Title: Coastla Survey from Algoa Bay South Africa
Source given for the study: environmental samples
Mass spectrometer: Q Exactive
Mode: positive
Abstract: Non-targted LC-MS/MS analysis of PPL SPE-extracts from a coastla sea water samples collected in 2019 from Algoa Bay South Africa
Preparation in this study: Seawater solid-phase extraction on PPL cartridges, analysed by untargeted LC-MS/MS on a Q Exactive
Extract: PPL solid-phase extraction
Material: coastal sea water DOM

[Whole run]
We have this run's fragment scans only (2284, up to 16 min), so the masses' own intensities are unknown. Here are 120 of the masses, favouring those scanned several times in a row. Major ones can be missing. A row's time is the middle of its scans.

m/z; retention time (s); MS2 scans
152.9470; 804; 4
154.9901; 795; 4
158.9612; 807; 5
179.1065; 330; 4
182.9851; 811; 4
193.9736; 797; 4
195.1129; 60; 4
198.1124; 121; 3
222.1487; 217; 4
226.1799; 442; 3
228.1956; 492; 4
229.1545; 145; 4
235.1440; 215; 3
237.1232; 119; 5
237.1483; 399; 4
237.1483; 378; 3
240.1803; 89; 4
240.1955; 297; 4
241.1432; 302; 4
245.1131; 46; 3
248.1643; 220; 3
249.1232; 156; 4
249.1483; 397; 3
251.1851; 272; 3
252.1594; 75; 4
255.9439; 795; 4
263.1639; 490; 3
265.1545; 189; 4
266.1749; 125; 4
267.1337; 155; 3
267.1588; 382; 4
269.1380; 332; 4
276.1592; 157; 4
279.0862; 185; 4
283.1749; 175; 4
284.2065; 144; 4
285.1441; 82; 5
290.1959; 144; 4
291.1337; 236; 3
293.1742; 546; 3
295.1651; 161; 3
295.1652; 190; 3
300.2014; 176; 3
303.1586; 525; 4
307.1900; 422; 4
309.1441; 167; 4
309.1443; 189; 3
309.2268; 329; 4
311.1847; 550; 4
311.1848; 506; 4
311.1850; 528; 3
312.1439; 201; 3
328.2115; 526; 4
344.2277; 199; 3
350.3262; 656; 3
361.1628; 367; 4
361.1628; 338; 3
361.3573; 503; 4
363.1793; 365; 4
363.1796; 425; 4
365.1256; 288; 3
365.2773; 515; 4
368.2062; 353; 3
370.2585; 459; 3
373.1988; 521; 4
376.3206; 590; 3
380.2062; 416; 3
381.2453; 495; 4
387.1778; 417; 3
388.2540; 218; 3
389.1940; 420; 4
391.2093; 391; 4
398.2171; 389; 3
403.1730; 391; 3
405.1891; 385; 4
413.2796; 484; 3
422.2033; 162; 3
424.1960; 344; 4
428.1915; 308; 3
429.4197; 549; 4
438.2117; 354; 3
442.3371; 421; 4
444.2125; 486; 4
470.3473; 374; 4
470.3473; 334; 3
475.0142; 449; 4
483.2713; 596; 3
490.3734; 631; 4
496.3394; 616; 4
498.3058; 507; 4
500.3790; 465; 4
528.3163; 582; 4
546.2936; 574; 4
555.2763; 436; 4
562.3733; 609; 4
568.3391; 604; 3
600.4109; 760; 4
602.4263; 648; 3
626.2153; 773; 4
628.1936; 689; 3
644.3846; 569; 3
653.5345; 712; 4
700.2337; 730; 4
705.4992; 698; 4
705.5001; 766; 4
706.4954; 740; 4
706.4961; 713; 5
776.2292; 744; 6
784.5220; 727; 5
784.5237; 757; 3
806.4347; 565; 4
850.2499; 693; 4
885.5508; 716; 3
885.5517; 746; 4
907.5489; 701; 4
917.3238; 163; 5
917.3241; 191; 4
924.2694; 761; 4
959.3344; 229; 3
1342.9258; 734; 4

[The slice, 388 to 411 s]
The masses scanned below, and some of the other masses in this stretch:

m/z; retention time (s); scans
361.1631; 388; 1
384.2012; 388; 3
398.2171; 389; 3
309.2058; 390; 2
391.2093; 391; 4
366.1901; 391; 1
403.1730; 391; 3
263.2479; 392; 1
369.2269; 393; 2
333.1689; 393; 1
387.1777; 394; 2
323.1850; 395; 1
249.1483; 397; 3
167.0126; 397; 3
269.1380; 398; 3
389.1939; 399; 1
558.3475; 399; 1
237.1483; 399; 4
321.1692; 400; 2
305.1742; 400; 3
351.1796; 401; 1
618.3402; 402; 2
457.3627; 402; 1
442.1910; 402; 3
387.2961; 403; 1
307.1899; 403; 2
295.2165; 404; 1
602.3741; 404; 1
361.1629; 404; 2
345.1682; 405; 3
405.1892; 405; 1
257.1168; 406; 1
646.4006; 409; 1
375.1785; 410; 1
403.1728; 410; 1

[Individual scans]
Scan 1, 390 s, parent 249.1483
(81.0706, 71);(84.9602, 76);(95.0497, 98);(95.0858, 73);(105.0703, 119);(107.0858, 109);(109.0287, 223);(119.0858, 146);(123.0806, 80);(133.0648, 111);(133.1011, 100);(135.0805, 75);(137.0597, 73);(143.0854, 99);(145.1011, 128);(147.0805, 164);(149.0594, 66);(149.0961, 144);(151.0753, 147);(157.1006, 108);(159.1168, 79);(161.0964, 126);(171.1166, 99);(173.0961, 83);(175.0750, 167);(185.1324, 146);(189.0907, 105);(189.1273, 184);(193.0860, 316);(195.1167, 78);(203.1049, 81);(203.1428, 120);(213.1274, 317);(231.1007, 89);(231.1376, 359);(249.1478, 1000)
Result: Composition C15H21O3+; not identified further.
Peak formulas, by exact mass:
- 249.1478 precursor
- 231.1376 C15H19O2+
- 213.1274 C15H17O+
- 203.1428 C14H19O+
- 195.1167 C15H15+
- 193.0860 C11H13O3+
- 189.1273 C13H17O+
- 189.0907 C12H13O2+
- 185.1324 C14H17+
- 175.0750 C11H11O2+
- 173.0961 C12H13O+
- 171.1166 C13H15+
- 161.0964 C11H13O+
- 159.1168 C12H15+
- 157.1006 C12H13+
- 151.0753 C9H11O2+
- 149.0961 C10H13O+
- 149.0594 C9H9O2+
- 147.0805 C10H11O+
- 145.1011 C11H13+
- 143.0854 C11H11+
- 137.0597 C8H9O2+
- 135.0805 C9H11O+
- 133.1011 C10H13+
- 133.0648 C9H9O+
- 123.0806 C8H11O+
- 119.0858 C9H11+
- 109.0287 C6H5O2+
- 107.0858 C8H11+
- 105.0703 C8H9+
- 95.0858 C7H11+
- 95.0497 C6H7O+
- 81.0706 C6H9+

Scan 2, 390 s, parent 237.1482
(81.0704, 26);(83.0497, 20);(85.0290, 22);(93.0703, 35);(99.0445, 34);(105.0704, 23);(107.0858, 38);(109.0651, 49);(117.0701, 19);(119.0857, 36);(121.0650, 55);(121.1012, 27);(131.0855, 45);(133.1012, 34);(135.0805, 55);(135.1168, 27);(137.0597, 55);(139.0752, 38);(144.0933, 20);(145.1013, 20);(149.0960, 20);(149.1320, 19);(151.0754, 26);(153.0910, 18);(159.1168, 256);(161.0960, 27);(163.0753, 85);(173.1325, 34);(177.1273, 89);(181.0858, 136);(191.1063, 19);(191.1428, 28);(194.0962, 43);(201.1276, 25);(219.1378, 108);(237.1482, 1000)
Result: Likely formula C14H20O3 ([M+H]+, ion C14H21O3+).
Peak formulas, by exact mass:
- 237.1482 precursor
- 219.1378 C14H19O2+
- 201.1276 C14H17O+
- 191.1428 C13H19O+
- 191.1063 C12H15O2+
- 181.0858 C10H13O3+
- 177.1273 C12H17O+
- 173.1325 C13H17+
- 163.0753 C10H11O2+
- 161.0960 C11H13O+
- 159.1168 C12H15+
- 153.0910 C9H13O2+
- 151.0754 C9H11O2+
- 149.1320 C11H17+
- 149.0960 C10H13O+
- 145.1013 C11H13+
- 139.0752 C8H11O2+
- 137.0597 C8H9O2+
- 135.1168 C10H15+
- 135.0805 C9H11O+
- 133.1012 C10H13+
- 131.0855 C10H11+
- 121.1012 C9H13+
- 121.0650 C8H9O+
- 119.0857 C9H11+
- 117.0701 C9H9+
- 109.0651 C7H9O+
- 107.0858 C8H11+
- 105.0704 C8H9+
- 99.0445 C5H7O2+
- 93.0703 C7H9+
- 85.0290 C4H5O2+
- 83.0497 C5H7O+
- 81.0704 C6H9+

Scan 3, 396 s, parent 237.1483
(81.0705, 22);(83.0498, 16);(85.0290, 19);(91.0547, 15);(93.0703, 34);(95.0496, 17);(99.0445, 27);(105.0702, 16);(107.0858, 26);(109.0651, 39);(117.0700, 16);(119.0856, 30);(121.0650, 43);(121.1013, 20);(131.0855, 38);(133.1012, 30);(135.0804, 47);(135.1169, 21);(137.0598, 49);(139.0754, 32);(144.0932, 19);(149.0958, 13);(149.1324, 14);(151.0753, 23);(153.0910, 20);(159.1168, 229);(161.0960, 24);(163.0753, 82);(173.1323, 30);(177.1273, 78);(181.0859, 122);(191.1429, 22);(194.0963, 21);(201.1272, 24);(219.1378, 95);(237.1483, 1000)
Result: Likely formula C14H20O3 ([M+H]+, ion C14H21O3+).
Peak formulas, by exact mass:
- 237.1483 precursor
- 219.1378 C14H19O2+
- 201.1272 C14H17O+
- 191.1429 C13H19O+
- 181.0859 C10H13O3+
- 177.1273 C12H17O+
- 173.1323 C13H17+
- 163.0753 C10H11O2+
- 161.0960 C11H13O+
- 159.1168 C12H15+
- 153.0910 C9H13O2+
- 151.0753 C9H11O2+
- 149.1324 C11H17+
- 149.0958 C10H13O+
- 139.0754 C8H11O2+
- 137.0598 C8H9O2+
- 135.1169 C10H15+
- 135.0804 C9H11O+
- 133.1012 C10H13+
- 131.0855 C10H11+
- 121.1013 C9H13+
- 121.0650 C8H9O+
- 119.0856 C9H11+
- 117.0700 C9H9+
- 109.0651 C7H9O+
- 107.0858 C8H11+
- 105.0702 C8H9+
- 99.0445 C5H7O2+
- 95.0496 C6H7O+
- 93.0703 C7H9+
- 91.0547 C7H7+
- 85.0290 C4H5O2+
- 83.0498 C5H7O+
- 81.0705 C6H9+

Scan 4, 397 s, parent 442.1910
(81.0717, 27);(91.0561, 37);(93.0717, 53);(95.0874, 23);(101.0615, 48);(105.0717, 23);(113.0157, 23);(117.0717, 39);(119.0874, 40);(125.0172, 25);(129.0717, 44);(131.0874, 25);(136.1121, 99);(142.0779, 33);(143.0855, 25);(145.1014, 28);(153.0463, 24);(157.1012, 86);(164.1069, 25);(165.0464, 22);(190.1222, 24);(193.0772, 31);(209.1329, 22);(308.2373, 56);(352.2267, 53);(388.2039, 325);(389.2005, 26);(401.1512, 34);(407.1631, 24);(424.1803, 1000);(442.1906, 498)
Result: Fragments with one fitting formula: 157.1012 C12H13+, 136.1121 C9H14N+.

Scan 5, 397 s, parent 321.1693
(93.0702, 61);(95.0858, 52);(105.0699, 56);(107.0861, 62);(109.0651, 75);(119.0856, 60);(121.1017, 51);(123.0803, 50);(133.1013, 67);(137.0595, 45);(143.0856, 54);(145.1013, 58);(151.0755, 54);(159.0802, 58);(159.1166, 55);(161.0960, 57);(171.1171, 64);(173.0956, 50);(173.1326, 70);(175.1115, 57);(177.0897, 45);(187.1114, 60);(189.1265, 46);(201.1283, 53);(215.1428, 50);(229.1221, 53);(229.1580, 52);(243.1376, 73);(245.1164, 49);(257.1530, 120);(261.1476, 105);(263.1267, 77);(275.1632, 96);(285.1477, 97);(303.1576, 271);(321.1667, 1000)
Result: Mass differences fit CH2O2 + H2O to 257.1530, C6H10O4 to 175.1115, C6H10O5 to 159.1166. Fragments with one fitting formula: 173.1326 C13H17+, 171.1171 C13H15+, 161.0960 C11H13O+, 145.1013 C11H13+, 143.0856 C11H11+, 133.1013 C10H13+, 123.0803 C8H11O+, 121.1017 C9H13+, 119.0856 C9H11+, 109.0651 C7H9O+, 107.0861 C8H11+, 105.0699 C8H9+, 95.0858 C7H11+, 93.0702 C7H9+.

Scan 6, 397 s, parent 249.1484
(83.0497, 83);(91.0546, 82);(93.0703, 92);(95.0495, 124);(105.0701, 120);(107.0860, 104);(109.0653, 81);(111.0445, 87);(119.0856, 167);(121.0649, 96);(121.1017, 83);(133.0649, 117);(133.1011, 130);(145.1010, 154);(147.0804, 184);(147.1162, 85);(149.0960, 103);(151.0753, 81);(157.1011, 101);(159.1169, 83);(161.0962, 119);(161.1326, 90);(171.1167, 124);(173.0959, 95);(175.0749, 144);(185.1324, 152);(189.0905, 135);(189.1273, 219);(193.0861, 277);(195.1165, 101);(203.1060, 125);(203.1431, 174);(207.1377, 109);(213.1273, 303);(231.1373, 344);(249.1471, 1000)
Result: Mass differences fit 2 H2O to 213.1273, CH2O2 to 203.1431, C4H8 to 193.0861, C2H4O2 to 189.1273. Fragments with one fitting formula: 171.1167 C13H15+, 161.1326 C12H17+, 161.0962 C11H13O+, 159.1169 C12H15+, 157.1011 C12H13+, 149.0960 C10H13O+, 147.0804 C10H11O+, 145.1010 C11H13+, 133.1011 C10H13+, 121.1017 C9H13+, 121.0649 C8H9O+, 119.0856 C9H11+, 111.0445 C6H7O2+, 109.0653 C7H9O+, 107.0860 C8H11+, 105.0701 C8H9+, 95.0495 C6H7O+, 93.0703 C7H9+, 91.0546 C7H7+, 83.0497 C5H7O+. Often a marker: 91.0546 (benzyl or tropylium); isomers are possible.

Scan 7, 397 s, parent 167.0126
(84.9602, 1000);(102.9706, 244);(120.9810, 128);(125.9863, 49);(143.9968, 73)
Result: Reads as inorganic or metal-containing ion.

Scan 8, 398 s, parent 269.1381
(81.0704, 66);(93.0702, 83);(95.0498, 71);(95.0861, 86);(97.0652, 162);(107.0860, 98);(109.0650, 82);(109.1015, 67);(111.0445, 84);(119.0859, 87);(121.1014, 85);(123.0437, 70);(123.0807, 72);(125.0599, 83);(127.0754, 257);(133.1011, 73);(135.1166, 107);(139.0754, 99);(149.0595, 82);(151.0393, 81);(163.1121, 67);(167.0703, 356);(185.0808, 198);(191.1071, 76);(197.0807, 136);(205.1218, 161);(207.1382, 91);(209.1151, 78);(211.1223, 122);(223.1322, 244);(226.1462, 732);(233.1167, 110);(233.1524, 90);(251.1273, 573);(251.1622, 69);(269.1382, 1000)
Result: Likely formula C14H20O5 ([M+H]+, ion C14H21O5+). This scan alone may not settle the call.
Peak formulas, by exact mass:
- 269.1382 precursor
- 207.1382 C13H19O2+
- 205.1218 C13H17O2+
- 197.0807 C10H13O4+
- 191.1071 C12H15O2+
- 185.0808 C9H13O4+
- 167.0703 C9H11O3+
- 163.1121 C11H15O+
- 151.0393 C8H7O3+
- 149.0595 C9H9O2+
- 139.0754 C8H11O2+
- 135.1166 C10H15+
- 133.1011 C10H13+
- 127.0754 C7H11O2+
- 125.0599 C7H9O2+
- 123.0807 C8H11O+
- 123.0437 C7H7O2+
- 121.1014 C9H13+
- 119.0859 C9H11+
- 111.0445 C6H7O2+
- 109.1015 C8H13+
- 109.0650 C7H9O+
- 107.0860 C8H11+
- 97.0652 C6H9O+
- 95.0861 C7H11+
- 95.0498 C6H7O+
- 93.0702 C7H9+
- 81.0704 C6H9+

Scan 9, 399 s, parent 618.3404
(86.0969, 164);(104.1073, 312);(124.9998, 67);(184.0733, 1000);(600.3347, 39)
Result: Tentatively the lipid PC 22:4;O2 (C30H52NO10P, [M+H]+). This scan alone may not settle the call.
Peak formulas, by exact mass:
- 184.0733 C5H15NO4P+
- 124.9998 C2H6O4P+
- 104.1073 C5H14NO+
- 86.0969 C5H12N+

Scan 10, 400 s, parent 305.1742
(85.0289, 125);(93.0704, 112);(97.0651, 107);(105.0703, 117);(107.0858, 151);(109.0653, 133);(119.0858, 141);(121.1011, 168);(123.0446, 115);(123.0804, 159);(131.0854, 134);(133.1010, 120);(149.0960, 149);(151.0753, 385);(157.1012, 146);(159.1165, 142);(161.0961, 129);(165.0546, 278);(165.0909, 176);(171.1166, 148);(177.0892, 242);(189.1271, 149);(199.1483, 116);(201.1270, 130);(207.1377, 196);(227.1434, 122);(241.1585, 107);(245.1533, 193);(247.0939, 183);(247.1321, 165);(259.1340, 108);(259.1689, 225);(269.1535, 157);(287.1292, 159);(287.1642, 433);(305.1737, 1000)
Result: Composition C18H25O4+; not identified further.
Peak formulas, by exact mass:
- 305.1737 precursor
- 287.1642 C18H23O3+
- 269.1535 C18H21O2+
- 259.1689 C17H23O2+
- 259.1340 C16H19O3+
- 245.1533 C16H21O2+
- 241.1585 C17H21O+
- 227.1434 C16H19O+
- 207.1377 C13H19O2+
- 201.1270 C14H17O+
- 199.1483 C15H19+
- 189.1271 C13H17O+
- 171.1166 C13H15+
- 165.0909 C10H13O2+
- 165.0546 C9H9O3+
- 161.0961 C11H13O+
- 159.1165 C12H15+
- 157.1012 C12H13+
- 151.0753 C9H11O2+
- 149.0960 C10H13O+
- 133.1010 C10H13+
- 131.0854 C10H11+
- 123.0804 C8H11O+
- 123.0446 C7H7O2+
- 121.1011 C9H13+
- 119.0858 C9H11+
- 109.0653 C7H9O+
- 107.0858 C8H11+
- 105.0703 C8H9+
- 97.0651 C6H9O+
- 93.0704 C7H9+
- 85.0289 C4H5O2+

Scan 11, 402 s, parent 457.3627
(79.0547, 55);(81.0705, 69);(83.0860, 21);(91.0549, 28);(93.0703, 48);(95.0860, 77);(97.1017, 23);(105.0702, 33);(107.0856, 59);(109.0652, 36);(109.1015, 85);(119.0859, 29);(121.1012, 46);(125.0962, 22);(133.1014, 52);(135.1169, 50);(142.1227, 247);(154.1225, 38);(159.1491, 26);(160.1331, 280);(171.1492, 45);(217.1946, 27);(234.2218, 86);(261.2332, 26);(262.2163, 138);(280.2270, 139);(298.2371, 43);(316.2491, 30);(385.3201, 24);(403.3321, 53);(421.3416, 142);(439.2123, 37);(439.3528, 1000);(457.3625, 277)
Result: Likely formula C25H48N2O5 ([M+H]+, ion C25H49N2O5+).
Peak formulas, by exact mass:
- 457.3625 precursor
- 439.3528 C25H47N2O4+
- 403.3321 C25H43N2O2+
- 280.2270 C17H30NO2+
- 234.2218 C16H28N+
- 171.1492 C9H19N2O+
- 160.1331 C8H18NO2+
- 142.1227 C8H16NO+
- 135.1169 C10H15+
- 133.1014 C10H13+
- 121.1012 C9H13+
- 109.1015 C8H13+
- 107.0856 C8H11+
- 95.0860 C7H11+
- 93.0703 C7H9+
- 81.0705 C6H9+
- 79.0547 C6H7+

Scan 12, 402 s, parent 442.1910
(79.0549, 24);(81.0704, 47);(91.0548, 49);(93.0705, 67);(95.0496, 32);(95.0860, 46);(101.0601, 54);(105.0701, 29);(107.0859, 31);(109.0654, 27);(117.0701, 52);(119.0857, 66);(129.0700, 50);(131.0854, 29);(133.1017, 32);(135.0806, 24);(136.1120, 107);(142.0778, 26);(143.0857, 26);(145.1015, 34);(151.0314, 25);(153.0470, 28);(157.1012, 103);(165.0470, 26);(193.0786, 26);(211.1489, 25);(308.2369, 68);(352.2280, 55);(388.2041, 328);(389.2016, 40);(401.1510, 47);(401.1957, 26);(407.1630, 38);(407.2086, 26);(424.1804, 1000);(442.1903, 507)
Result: Candidate ion formulas, none certain: C23H34Cl2NO3+, score 0.10. Fragments with one fitting formula: 157.1012 C12H13+, 136.1120 C9H14N+, 119.0857 C9H11+, 117.0701 C9H9+, 101.0601 C5H9O2+, 93.0705 C7H9+.

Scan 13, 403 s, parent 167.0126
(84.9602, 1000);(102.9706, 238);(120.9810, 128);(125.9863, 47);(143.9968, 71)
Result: Reads as inorganic or metal-containing ion.

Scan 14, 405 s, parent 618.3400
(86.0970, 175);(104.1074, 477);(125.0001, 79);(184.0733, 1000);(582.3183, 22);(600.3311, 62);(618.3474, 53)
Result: Tentatively the lipid PC 22:4;O2 (C30H52NO10P, [M+H]+). This scan alone may not settle the call.
Peak formulas, by exact mass:
- 618.3474 precursor
- 600.3311 C30H51NO9P+
- 184.0733 C5H15NO4P+
- 125.0001 C2H6O4P+
- 104.1074 C5H14NO+
- 86.0970 C5H12N+

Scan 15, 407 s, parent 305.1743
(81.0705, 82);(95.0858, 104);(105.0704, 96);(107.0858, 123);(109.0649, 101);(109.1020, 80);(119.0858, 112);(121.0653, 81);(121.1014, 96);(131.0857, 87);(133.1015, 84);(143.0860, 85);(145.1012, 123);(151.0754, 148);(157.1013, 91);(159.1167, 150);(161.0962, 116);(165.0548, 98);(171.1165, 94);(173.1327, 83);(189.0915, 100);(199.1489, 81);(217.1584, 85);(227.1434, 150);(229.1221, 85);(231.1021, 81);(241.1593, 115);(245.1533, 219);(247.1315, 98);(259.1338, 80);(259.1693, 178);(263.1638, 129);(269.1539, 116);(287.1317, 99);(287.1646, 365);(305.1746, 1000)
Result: Composition C18H25O4+; not identified further.
Peak formulas, by exact mass:
- 305.1746 precursor
- 287.1646 C18H23O3+
- 269.1539 C18H21O2+
- 263.1638 C16H23O3+
- 259.1693 C17H23O2+
- 259.1338 C16H19O3+
- 245.1533 C16H21O2+
- 241.1593 C17H21O+
- 231.1021 C14H15O3+
- 229.1221 C15H17O2+
- 227.1434 C16H19O+
- 217.1584 C15H21O+
- 199.1489 C15H19+
- 189.0915 C12H13O2+
- 173.1327 C13H17+
- 171.1165 C13H15+
- 165.0548 C9H9O3+
- 161.0962 C11H13O+
- 159.1167 C12H15+
- 157.1013 C12H13+
- 151.0754 C9H11O2+
- 145.1012 C11H13+
- 143.0860 C11H11+
- 133.1015 C10H13+
- 131.0857 C10H11+
- 121.1014 C9H13+
- 121.0653 C8H9O+
- 119.0858 C9H11+
- 109.1020 C8H13+
- 109.0649 C7H9O+
- 107.0858 C8H11+
- 105.0704 C8H9+
- 95.0858 C7H11+
- 81.0705 C6H9+

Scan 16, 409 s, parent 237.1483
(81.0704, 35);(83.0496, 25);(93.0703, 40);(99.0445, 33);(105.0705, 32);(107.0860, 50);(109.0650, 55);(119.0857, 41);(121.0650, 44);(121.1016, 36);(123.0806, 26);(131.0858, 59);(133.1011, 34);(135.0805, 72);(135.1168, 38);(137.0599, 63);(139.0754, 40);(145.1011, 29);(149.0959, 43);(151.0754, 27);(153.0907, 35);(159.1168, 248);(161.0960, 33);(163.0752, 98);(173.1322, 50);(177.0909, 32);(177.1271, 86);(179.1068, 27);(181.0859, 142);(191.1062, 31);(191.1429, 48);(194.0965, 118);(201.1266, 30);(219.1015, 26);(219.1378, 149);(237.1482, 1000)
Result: Likely formula C14H20O3 ([M+H]+, ion C14H21O3+).
Peak formulas, by exact mass:
- 237.1482 precursor
- 219.1378 C14H19O2+
- 191.1429 C13H19O+
- 191.1062 C12H15O2+
- 181.0859 C10H13O3+
- 179.1068 C11H15O2+
- 177.1271 C12H17O+
- 177.0909 C11H13O2+
- 173.1322 C13H17+
- 163.0752 C10H11O2+
- 161.0960 C11H13O+
- 159.1168 C12H15+
- 153.0907 C9H13O2+
- 151.0754 C9H11O2+
- 149.0959 C10H13O+
- 145.1011 C11H13+
- 139.0754 C8H11O2+
- 137.0599 C8H9O2+
- 135.1168 C10H15+
- 135.0805 C9H11O+
- 133.1011 C10H13+
- 131.0858 C10H11+
- 123.0806 C8H11O+
- 121.1016 C9H13+
- 121.0650 C8H9O+
- 119.0857 C9H11+
- 109.0650 C7H9O+
- 107.0860 C8H11+
- 105.0705 C8H9+
- 99.0445 C5H7O2+
- 93.0703 C7H9+
- 83.0496 C5H7O+
- 81.0704 C6H9+

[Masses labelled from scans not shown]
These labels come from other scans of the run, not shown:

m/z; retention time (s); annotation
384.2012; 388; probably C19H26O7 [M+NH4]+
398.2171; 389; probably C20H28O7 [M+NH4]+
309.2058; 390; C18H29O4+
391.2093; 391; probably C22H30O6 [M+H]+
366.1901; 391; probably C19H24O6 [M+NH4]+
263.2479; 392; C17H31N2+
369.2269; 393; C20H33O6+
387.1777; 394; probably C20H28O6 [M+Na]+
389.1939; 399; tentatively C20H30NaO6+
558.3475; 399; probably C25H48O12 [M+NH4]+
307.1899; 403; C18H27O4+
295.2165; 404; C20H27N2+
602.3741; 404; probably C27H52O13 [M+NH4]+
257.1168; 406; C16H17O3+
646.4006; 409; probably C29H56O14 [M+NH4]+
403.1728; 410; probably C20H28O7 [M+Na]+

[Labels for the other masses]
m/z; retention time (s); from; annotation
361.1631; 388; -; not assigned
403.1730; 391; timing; probably [M+Na]+ of the molecule that gives 398.2171 (C20H28O7)
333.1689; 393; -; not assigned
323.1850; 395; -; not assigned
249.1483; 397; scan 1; C15H21O3+
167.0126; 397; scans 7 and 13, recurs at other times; probably an inorganic or metal-containing ion (perhaps background, or a peak's tail)
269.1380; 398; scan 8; probably C14H20O5 [M+H]+
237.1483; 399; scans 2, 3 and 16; probably C14H20O3 [M+H]+
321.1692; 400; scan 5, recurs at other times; not assigned (perhaps background, or a peak's tail)
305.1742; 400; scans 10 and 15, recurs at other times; C18H25O4+ (perhaps background, or a peak's tail)
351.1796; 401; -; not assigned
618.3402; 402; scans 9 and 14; tentatively PC 22:4;O2, C30H52NO10P [M+H]+
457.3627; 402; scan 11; probably C25H48N2O5 [M+H]+
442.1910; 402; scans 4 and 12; not assigned
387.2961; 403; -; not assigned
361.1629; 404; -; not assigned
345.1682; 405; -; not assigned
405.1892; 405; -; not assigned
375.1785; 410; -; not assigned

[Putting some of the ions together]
- At 389 s, 2 masses probably come from one molecule, C20H28O7: 398.2171 [M+NH4]+ and 403.1730 [M+Na]+.